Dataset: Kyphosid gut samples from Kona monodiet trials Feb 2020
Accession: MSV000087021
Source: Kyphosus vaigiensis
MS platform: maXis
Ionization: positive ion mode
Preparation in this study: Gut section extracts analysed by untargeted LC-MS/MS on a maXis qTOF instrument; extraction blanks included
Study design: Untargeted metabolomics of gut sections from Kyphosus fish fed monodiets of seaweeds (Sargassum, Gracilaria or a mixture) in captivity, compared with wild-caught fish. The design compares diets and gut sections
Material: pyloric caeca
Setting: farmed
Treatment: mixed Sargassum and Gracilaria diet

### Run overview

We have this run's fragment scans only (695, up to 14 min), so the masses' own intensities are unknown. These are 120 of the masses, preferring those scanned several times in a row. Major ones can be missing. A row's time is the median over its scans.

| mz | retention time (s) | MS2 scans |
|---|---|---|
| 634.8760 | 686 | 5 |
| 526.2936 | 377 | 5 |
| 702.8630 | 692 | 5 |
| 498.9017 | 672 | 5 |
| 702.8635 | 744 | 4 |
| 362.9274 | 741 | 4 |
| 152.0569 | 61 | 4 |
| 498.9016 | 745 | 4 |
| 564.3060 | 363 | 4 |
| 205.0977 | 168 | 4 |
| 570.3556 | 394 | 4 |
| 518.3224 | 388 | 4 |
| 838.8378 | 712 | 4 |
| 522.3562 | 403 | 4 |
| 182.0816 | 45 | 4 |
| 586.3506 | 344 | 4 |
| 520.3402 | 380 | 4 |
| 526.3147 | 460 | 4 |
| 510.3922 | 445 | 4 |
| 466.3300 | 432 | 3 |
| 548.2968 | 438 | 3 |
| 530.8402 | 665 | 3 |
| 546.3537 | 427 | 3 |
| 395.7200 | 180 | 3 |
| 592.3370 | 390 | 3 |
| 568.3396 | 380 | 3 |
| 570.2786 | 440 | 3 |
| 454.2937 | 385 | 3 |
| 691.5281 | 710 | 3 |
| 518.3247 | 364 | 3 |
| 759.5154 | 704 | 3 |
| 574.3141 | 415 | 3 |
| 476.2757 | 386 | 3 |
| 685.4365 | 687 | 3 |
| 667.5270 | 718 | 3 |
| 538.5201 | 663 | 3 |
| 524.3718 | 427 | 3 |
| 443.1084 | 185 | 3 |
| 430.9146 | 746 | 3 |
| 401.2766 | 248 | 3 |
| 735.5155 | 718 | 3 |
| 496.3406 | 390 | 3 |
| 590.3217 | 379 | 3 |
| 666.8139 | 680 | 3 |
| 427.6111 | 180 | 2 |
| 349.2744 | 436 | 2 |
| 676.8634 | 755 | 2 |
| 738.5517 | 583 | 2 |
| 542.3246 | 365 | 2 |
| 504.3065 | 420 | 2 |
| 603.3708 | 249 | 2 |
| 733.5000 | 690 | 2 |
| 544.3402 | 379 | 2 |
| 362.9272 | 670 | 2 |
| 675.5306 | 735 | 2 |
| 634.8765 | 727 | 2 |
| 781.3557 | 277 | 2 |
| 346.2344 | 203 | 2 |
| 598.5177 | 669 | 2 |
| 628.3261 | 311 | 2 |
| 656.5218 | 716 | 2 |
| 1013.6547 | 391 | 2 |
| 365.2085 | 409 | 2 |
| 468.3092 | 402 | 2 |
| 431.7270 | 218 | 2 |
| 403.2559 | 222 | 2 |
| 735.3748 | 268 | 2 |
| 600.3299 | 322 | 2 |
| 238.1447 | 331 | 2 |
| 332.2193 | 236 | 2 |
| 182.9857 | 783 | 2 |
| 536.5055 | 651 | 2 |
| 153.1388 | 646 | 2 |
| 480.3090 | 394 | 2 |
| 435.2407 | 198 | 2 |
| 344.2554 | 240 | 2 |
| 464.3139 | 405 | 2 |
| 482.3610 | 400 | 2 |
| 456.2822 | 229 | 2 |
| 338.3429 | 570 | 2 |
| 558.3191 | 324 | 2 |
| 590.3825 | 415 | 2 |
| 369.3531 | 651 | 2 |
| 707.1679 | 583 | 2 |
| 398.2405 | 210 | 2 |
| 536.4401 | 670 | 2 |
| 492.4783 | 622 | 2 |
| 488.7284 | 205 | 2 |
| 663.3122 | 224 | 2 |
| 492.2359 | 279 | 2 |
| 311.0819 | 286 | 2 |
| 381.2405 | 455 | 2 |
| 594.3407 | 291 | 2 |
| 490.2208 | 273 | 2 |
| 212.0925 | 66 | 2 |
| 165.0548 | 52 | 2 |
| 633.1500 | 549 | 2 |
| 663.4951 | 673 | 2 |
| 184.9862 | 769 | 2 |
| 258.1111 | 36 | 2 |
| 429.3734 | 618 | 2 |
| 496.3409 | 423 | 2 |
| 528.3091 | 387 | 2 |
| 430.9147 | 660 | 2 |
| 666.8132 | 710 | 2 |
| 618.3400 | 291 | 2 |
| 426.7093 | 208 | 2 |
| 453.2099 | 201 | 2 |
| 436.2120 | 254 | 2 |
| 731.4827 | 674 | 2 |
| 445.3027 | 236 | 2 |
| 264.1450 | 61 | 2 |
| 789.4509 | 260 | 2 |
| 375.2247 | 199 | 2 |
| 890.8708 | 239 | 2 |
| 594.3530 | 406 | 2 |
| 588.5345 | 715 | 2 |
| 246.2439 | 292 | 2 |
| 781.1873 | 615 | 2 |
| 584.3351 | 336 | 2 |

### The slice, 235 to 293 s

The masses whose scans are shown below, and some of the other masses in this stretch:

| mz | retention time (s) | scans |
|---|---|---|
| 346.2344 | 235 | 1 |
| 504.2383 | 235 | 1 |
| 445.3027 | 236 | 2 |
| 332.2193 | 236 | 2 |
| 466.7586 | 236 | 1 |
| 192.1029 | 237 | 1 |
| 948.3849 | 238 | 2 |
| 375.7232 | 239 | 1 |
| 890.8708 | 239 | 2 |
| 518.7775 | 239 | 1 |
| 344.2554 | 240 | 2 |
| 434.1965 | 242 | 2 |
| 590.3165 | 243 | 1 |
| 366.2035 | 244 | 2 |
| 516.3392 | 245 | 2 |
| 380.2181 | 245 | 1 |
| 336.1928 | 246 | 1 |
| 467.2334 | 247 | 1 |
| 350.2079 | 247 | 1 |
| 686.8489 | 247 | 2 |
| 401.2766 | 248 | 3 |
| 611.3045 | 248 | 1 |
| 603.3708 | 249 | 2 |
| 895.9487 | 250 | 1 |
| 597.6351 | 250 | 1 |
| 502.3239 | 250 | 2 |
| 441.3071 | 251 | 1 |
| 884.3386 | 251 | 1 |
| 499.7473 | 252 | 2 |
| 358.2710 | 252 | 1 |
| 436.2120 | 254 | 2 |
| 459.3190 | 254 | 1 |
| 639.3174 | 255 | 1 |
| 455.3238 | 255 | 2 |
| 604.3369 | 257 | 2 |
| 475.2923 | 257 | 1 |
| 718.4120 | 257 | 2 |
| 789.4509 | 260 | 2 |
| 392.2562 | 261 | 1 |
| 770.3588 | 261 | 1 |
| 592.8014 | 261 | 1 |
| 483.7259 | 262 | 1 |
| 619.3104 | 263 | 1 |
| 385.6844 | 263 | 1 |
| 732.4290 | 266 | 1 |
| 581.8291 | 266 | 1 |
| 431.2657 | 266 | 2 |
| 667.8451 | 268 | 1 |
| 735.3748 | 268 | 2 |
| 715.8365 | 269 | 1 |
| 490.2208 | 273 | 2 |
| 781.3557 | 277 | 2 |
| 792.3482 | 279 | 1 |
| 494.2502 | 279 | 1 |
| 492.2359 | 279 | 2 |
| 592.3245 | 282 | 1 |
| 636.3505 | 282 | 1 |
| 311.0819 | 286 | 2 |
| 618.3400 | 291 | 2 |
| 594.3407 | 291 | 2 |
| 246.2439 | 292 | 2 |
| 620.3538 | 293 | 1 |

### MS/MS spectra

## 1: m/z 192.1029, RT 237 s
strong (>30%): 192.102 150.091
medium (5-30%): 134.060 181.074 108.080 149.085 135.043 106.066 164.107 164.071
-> Composition C11H14NO2+; not identified further. This scan alone may not settle the call. (p = 0.92)

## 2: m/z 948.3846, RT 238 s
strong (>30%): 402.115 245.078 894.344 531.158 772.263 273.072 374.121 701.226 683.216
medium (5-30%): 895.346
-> Unassigned.

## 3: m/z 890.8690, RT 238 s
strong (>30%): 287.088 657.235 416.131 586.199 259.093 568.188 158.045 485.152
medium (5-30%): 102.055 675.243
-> Low-mass fragments fit 102.055 C4H8NO2+.

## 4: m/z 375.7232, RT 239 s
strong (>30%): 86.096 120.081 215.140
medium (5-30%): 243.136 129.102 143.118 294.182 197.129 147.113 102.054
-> Low-mass fragments fit 147.113 C6H15N2O2+, 143.118 C7H15N2O+, 120.081 C8H10N+, 102.054 C4H8NO2+, 86.096 C5H12N+. Often a marker: 120.081 (phenylalanine immonium), 86.096 (leucine or isoleucine immonium); isomers are possible.

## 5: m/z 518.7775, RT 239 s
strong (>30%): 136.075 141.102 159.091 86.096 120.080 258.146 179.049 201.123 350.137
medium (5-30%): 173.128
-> Low-mass fragments fit 159.091 C10H11N2+, 141.102 C7H13N2O+, 136.075 C8H10NO+, 120.080 C8H10N+, 86.096 C5H12N+. Often a marker: 159.091 (tryptophan immonium), 136.075 (tyrosine immonium), 120.080 (phenylalanine immonium); isomers are possible.

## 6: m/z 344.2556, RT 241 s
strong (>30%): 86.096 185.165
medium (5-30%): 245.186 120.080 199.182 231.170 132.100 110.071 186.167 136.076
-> Fragments: 245.186 C12H25N2O3+, 185.165 C10H21N2O+, 120.080 C8H10N+, 86.096 C5H12N+. Tentatively Val-Leu-Ile, CCC(C)C(NC(=O)C(CC(C)C)NC(=O)C(N)C(C)C)C(=O)O or a related isomer (C17H33N3O4, [M+H]+). (p = 0.51) Likely class: Polypeptides.

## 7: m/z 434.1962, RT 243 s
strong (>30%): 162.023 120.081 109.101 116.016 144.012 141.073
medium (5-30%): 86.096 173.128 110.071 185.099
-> Fragments: 144.012 C5H6NO2S+, 120.081 C8H10N+, 116.016 C4H6NOS+, 109.101 C8H13+. Likely formula C18H31N3O7S ([M+H]+, ion C18H32N3O7S+). (p = 0.93) Likely class: Carboxylic acids and derivatives.

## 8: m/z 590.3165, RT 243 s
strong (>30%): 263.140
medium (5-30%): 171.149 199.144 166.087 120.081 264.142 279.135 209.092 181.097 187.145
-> Low-mass fragments fit 171.149 C9H19N2O+, 166.087 C9H12NO2+, 120.081 C8H10N+. Often a marker: 120.081 (phenylalanine immonium); isomers are possible.

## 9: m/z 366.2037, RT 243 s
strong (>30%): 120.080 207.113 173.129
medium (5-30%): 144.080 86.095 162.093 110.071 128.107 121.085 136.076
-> Likely formula C18H27N3O5 ([M+H]+, ion C18H28N3O5+). (p = 0.88). Likely class: Polypeptides. This scan alone may not settle the call.
Chance of each structure for C18H27N3O5 [M+H]+: 0.17 Leu-Ser-Phe, CC(C)CC(N)C(=O)NC(CO)C(=O)NC(Cc1ccccc1)C(=O)O; 0.07 Ile-Ser-Phe, CCC(C)C(N)C(=O)NC(CO)C(=O)NC(Cc1ccccc1)C(=O)O; 0.76 something else

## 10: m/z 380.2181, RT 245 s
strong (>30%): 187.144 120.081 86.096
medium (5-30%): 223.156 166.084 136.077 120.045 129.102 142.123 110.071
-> Assigned ions: 187.144 C9H19N2O2+, 120.081 C8H10N+, 86.096 C5H12N+. Tentatively Thr-Ile-Phe, CCC(C)C(NC(=O)C(N)C(C)O)C(=O)NC(Cc1ccccc1)C(=O)O or a related isomer (C19H29N3O5, [M+H]+). (p = 0.52). Likely class: Polypeptides.
Chance of each structure for C19H29N3O5 [M+H]+: 0.08 Thr-Ile-Phe, CCC(C)C(NC(=O)C(N)C(C)O)C(=O)NC(Cc1ccccc1)C(=O)O; 0.05 Ile-Thr-Phe, CCC(C)C(N)C(=O)NC(C(=O)NC(Cc1ccccc1)C(=O)O)C(C)O; 0.04 Leu-Thr-Phe, CC(C)CC(N)C(=O)NC(C(=O)NC(Cc1ccccc1)C(=O)O)C(C)O; 0.04 Thr-Leu-Phe, CC(C)CC(NC(=O)C(N)C(C)O)C(=O)NC(Cc1ccccc1)C(=O)O; 0.79 something else

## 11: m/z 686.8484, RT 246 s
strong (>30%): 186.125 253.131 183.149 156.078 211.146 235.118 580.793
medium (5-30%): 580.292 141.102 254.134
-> Low-mass fragments fit 141.102 C7H13N2O+.

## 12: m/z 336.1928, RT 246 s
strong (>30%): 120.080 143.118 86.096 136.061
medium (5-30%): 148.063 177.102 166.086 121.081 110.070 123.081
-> Fragment formulas: 143.118 C7H15N2O+, 120.080 C8H10N+. Likely formula C17H25N3O4 ([M+H]+, ion C17H26N3O4+). (p = 0.96).
Chance of each structure for C17H25N3O4 [M+H]+: 0.22 Gly-Ile-Phe, CCC(C)C(NC(=O)CN)C(=O)NC(Cc1ccccc1)C(=O)O; 0.19 Gly-Leu-Phe, CC(C)CC(NC(=O)CN)C(=O)NC(Cc1ccccc1)C(=O)O; 0.59 something else

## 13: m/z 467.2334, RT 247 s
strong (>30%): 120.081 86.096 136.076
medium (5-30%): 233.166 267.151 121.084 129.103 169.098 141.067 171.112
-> Low-mass fragments fit 171.112 C8H15N2O2+, 136.076 C8H10NO+, 120.081 C8H10N+, 86.096 C5H12N+. Often a marker: 136.076 (tyrosine immonium), 120.081 (phenylalanine immonium); isomers are possible.

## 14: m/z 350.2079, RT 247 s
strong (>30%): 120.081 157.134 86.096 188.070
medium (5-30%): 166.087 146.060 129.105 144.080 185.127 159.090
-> Fragment formulas: 188.070 C11H10NO2+, 166.087 C9H12NO2+, 146.060 C9H8NO+, 144.080 C10H10N+, 120.081 C8H10N+, 86.096 C5H12N+. Tentatively Ala-Leu-Phe, CC(C)CC(NC(=O)C(C)N)C(=O)NC(Cc1ccccc1)C(=O)O or a related isomer (C18H27N3O4, [M+H]+). (p = 0.53). Likely class: Polypeptides.
Chance of each structure for C18H27N3O4 [M+H]+: 0.40 Ala-Leu-Phe, CC(C)CC(NC(=O)C(C)N)C(=O)NC(Cc1ccccc1)C(=O)O; 0.04 Ala-Ile-Phe, CCC(C)C(NC(=O)C(C)N)C(=O)NC(Cc1ccccc1)C(=O)O; 0.03 Ala-Phe-Leu, CC(C)CC(NC(=O)C(Cc1ccccc1)NC(=O)C(C)N)C(=O)O; 0.53 something else

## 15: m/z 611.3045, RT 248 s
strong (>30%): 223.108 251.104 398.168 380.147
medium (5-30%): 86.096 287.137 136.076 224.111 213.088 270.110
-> Low-mass fragments fit 136.076 C8H10NO+, 86.096 C5H12N+. Often a marker: 136.076 (tyrosine immonium), 86.096 (leucine or isoleucine immonium); isomers are possible.

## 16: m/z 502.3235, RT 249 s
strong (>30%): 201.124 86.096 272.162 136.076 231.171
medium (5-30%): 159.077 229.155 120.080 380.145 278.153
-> Peaks explained: 201.124 C9H17N2O3+, 159.077 C6H11N2O3+, 136.076 C8H10NO+, 86.096 C5H12N+. Likely formula C23H43N5O7 ([M+H]+, ion C23H44N5O7+). (p = 0.75)

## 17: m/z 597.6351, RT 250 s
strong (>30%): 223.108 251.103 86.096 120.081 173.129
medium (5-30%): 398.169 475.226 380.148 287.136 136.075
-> Low-mass fragments fit 120.081 C8H10N+, 86.096 C5H12N+. Often a marker: 120.081 (phenylalanine immonium), 86.096 (leucine or isoleucine immonium); isomers are possible.

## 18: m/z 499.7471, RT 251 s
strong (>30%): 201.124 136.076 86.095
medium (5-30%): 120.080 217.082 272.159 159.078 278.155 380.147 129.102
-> Low-mass fragments fit 136.076 C8H10NO+, 129.102 C6H13N2O+, 120.080 C8H10N+. Often a marker: 136.076 (tyrosine immonium), 120.080 (phenylalanine immonium); isomers are possible.

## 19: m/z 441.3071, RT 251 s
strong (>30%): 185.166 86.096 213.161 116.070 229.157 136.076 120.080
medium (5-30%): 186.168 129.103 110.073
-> Likely formula C22H40N4O5 ([M+H]+, ion C22H41N4O5+). This scan alone may not settle the call. (p = 0.90)

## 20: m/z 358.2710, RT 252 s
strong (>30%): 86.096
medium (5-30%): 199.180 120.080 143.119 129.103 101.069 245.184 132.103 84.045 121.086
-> Likely formula C18H35N3O4 ([M+H]+, ion C18H36N3O4+). This scan alone may not settle the call. (p = 0.92).
Chance of each structure for C18H35N3O4 [M+H]+: 0.12 Leu-leu-leu, CC(C)CC(N)C(=O)NC(CC(C)C)C(=O)NC(CC(C)C)C(=O)O; 0.03 Leu-Leu-Ile, CCC(C)C(NC(=O)C(CC(C)C)NC(=O)C(N)CC(C)C)C(=O)O; 0.03 Ile-Ile-Ile, CCC(C)C(N)C(=O)NC(C(=O)NC(C(=O)O)C(C)CC)C(C)CC; 0.82 something else

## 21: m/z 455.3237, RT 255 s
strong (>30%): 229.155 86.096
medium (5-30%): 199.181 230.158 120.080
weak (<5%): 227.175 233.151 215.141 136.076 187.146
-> Ion formula probably C23H43N4O5+. This scan alone may not settle the call.

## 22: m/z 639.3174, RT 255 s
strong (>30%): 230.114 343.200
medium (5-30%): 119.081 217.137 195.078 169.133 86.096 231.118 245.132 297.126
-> Assigned ions: 217.137 C10H21N2OS+, 169.133 C9H17N2O+, 119.081 C4H11N2O2+, 86.096 C5H12N+. Likely formula C29H46N6O8S ([M+H]+, ion C29H47N6O8S+). (p = 0.76).
Chance of each structure for C29H46N6O8S [M+H]+: 0.44 CCC(C)C(NC(=O)C(CCC(N)=O)NC(=O)C(N)C(C)O)C(=O)NC(CCSC)C(=O)NC(Cc1ccccc1)C(=O)O; 0.56 something else

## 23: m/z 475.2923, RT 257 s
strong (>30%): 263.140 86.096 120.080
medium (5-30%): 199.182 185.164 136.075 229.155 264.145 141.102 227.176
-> Assigned product ions: 185.164 C10H21N2O+, 136.075 C8H10NO+, 120.080 C8H10N+, 86.096 C5H12N+. Ion formula probably C25H39N4O5+. (p = 0.68)

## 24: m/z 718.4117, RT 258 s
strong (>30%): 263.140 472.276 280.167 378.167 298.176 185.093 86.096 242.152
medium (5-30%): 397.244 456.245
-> Likely formula C35H55N7O9 ([M+H]+, ion C35H56N7O9+). (p = 0.87). Likely class: Polypeptides. This scan alone may not settle the call.
Chance of each structure for C35H55N7O9 [M+H]+: 0.11 CC(C)CC(NC(=O)C(CO)NC(=O)C1CCCN1C(=O)C(Cc1ccccc1)NC(=O)C(N)C(C)C)C(=O)NC(C(=O)NCC(=O)O)C(C)C (in silico); 0.89 something else

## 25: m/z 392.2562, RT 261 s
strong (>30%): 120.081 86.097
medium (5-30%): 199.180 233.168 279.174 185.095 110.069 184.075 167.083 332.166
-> Likely formula C21H33N3O4 ([M+H]+, ion C21H34N3O4+). This scan alone may not settle the call. (p = 0.82)

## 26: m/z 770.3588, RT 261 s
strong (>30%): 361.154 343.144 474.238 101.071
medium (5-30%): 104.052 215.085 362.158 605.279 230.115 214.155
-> Low-mass fragments fit 101.071 C4H9N2O+.

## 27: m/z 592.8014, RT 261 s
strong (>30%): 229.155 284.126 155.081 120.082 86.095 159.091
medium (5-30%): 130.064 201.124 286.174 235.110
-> Low-mass fragments fit 159.091 C10H11N2+, 130.064 C9H8N+, 86.095 C5H12N+. Often a marker: 159.091 (tryptophan immonium), 130.064 (indole methylene); isomers are possible.

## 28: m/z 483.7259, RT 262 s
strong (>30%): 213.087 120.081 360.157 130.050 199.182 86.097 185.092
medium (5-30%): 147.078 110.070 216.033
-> Low-mass fragments fit 130.050 C5H8NO3+, 120.081 C8H10N+, 86.097 C5H12N+. Often a marker: 120.081 (phenylalanine immonium); isomers are possible.

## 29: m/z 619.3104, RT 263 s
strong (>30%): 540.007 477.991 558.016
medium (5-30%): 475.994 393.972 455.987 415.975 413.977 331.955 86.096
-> Low-mass fragments fit 86.096 C5H12N+.

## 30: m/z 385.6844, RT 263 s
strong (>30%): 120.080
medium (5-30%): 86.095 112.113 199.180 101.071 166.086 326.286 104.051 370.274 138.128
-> Low-mass fragments fit 120.080 C8H10N+, 101.071 C4H9N2O+. Often a marker: 120.080 (phenylalanine immonium); isomers are possible.

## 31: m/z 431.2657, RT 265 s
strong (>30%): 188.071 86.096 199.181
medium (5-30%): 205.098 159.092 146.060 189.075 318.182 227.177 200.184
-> Assigned product ions: 199.181 C11H23N2O+, 188.071 C11H10NO2+, 86.096 C5H12N+. Likely formula C23H34N4O4 ([M+H]+, ion C23H35N4O4+). (p = 0.96). Likely class: Polypeptides.
Chance of each structure for C23H34N4O4 [M+H]+: 0.17 CC(C)CC(N)C(=O)NC(CC(C)C)C(=O)NC(Cc1c[nH]c2ccccc12)C(=O)O; 0.12 CCC(C)C(N)C(=O)NC(CC(C)C)C(=O)NC(Cc1c[nH]c2ccccc12)C(=O)O; 0.10 CCC(C)C(NC(=O)C(N)CC(C)C)C(=O)NC(Cc1c[nH]c2ccccc12)C(=O)O; 0.08 CCC(C)C(N)C(=O)NC(C(=O)NC(Cc1c[nH]c2ccccc12)C(=O)O)C(C)CC; 0.53 something else

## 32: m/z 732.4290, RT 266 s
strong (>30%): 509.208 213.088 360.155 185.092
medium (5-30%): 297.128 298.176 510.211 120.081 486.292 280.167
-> Fragment formulas: 486.292 C22H40N5O7+, 213.088 C10H9N6+, 185.092 C8H13N2O3+, 120.081 C8H10N+. Ion formula probably C36H58N7O9+. (p = 0.69)

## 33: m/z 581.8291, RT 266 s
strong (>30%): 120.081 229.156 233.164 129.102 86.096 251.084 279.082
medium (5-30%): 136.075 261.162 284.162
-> Low-mass fragments fit 136.075 C8H10NO+, 129.102 C6H13N2O+, 120.081 C8H10N+, 86.096 C5H12N+. Often a marker: 136.075 (tyrosine immonium), 120.081 (phenylalanine immonium), 86.096 (leucine or isoleucine immonium); isomers are possible.

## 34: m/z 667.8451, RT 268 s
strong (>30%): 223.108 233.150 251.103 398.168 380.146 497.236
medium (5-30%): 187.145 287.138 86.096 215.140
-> Low-mass fragments fit 86.096 C5H12N+. Often a marker: 86.096 (leucine or isoleucine immonium); isomers are possible.

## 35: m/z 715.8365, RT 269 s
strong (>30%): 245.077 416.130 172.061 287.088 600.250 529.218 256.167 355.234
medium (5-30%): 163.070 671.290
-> Not annotated.

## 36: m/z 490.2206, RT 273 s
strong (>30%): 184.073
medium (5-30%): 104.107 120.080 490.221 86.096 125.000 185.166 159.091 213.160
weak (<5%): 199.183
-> Low-mass fragments fit 159.091 C10H11N2+, 120.080 C8H10N+, 104.107 C5H14NO+, 86.096 C5H12N+. Often a marker: 104.107 (choline); isomers are possible.

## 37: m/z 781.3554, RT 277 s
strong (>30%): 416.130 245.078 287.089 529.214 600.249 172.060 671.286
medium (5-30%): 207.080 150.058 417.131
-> Unknown.

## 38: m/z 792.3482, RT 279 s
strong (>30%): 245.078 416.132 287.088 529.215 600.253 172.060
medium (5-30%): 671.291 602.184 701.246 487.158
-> Unassigned.

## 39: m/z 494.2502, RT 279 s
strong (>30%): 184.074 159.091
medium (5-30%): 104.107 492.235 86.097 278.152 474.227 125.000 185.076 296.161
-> Low-mass fragments fit 159.091 C10H11N2+, 104.107 C5H14NO+, 86.097 C5H12N+. Often a marker: 159.091 (tryptophan immonium), 104.107 (choline); isomers are possible.

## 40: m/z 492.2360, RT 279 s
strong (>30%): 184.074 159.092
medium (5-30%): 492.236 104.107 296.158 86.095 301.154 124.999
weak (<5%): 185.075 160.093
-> Ion formula probably C20H40NNaO9P+. Another ion of the same compound would help confirm this.

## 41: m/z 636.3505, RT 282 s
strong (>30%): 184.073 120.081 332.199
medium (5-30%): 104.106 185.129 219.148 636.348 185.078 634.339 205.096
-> Low-mass fragments fit 120.081 C8H10N+, 104.106 C5H14NO+. Often a marker: 120.081 (phenylalanine immonium), 104.106 (choline); isomers are possible.

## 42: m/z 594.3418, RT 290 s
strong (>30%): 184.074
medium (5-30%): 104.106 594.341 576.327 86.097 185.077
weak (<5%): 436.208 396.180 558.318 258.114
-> Low-mass fragments fit 104.106 C5H14NO+, 86.097 C5H12N+. Often a marker: 104.106 (choline); isomers are possible.

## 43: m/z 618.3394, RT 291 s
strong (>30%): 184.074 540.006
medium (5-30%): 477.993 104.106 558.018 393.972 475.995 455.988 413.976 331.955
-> Ion formula probably C30H53NO10P+. Some main peaks are unassigned, so the spectrum may be mixed.

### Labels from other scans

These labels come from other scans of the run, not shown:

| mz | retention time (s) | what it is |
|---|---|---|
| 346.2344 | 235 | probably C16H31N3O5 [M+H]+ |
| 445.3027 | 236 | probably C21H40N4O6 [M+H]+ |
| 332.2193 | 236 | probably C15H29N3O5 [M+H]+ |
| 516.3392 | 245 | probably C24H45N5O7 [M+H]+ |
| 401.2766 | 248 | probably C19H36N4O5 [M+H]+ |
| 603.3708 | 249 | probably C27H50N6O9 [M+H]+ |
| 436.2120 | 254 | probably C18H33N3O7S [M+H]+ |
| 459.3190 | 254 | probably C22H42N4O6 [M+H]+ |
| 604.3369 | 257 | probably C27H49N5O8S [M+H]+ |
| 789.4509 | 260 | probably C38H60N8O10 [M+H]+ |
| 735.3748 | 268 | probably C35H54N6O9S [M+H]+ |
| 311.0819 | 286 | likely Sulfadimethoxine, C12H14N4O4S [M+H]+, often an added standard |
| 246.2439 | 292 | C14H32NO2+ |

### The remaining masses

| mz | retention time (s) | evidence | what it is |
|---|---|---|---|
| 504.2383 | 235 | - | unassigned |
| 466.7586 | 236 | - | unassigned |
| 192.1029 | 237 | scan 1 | probably C11H14NO2+ |
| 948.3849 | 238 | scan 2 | unassigned |
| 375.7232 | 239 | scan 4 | unassigned |
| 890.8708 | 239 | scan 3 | unassigned |
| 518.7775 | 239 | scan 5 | unassigned |
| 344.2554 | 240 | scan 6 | tentatively Val-Leu-Ile or an isomer, C17H33N3O4 [M+H]+ |
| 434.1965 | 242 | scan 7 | probably C18H31N3O7S [M+H]+ |
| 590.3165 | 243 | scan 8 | unassigned |
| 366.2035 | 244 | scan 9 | probably C18H27N3O5 [M+H]+ |
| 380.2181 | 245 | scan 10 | tentatively Thr-Ile-Phe or an isomer, C19H29N3O5 [M+H]+ |
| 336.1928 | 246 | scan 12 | probably C17H25N3O4 [M+H]+ |
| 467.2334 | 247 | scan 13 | unassigned |
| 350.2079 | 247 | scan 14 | tentatively Ala-Leu-Phe or an isomer, C18H27N3O4 [M+H]+ |
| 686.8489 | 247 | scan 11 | unassigned |
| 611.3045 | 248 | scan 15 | unassigned |
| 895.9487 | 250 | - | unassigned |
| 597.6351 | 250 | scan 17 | unassigned |
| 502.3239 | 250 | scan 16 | probably C23H43N5O7 [M+H]+ |
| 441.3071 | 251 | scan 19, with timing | probably [M+H-H2O]+ of the molecule that gives 459.3190 (C22H42N4O6) |
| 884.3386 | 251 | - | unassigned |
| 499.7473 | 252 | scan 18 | unassigned |
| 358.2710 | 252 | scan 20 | probably C18H35N3O4 [M+H]+ |
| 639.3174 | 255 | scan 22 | probably C29H46N6O8S [M+H]+ |
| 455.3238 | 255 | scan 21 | tentatively C23H43N4O5+ |
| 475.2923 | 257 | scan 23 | tentatively C25H39N4O5+ |
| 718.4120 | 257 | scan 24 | probably C35H55N7O9 [M+H]+ |
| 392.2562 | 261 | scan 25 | probably C21H33N3O4 [M+H]+ |
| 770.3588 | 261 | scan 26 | unassigned |
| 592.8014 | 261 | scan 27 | unassigned |
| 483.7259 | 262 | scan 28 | unassigned |
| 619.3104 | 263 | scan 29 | unassigned |
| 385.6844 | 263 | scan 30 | unassigned |
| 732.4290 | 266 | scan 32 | tentatively C36H58N7O9+ |
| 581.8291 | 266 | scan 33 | unassigned |
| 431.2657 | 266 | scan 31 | probably C23H34N4O4 [M+H]+ |
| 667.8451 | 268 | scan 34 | unassigned |
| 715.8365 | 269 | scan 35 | unassigned |
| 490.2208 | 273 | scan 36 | unassigned |
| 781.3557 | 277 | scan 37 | unassigned |
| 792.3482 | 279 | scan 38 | unassigned |
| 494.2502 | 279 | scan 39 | unassigned |
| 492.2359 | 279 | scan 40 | tentatively C20H40NNaO9P+ |
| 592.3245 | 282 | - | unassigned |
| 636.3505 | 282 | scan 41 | unassigned |
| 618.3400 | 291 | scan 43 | tentatively C30H53NO10P+ (the spectrum may be mixed) |
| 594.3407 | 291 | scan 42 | unassigned |
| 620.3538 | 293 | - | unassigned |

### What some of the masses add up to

- At 254 s, 2 masses probably come from one molecule, C22H42N4O6: 459.3190 [M+H]+ and 441.3071 [M+H-H2O]+.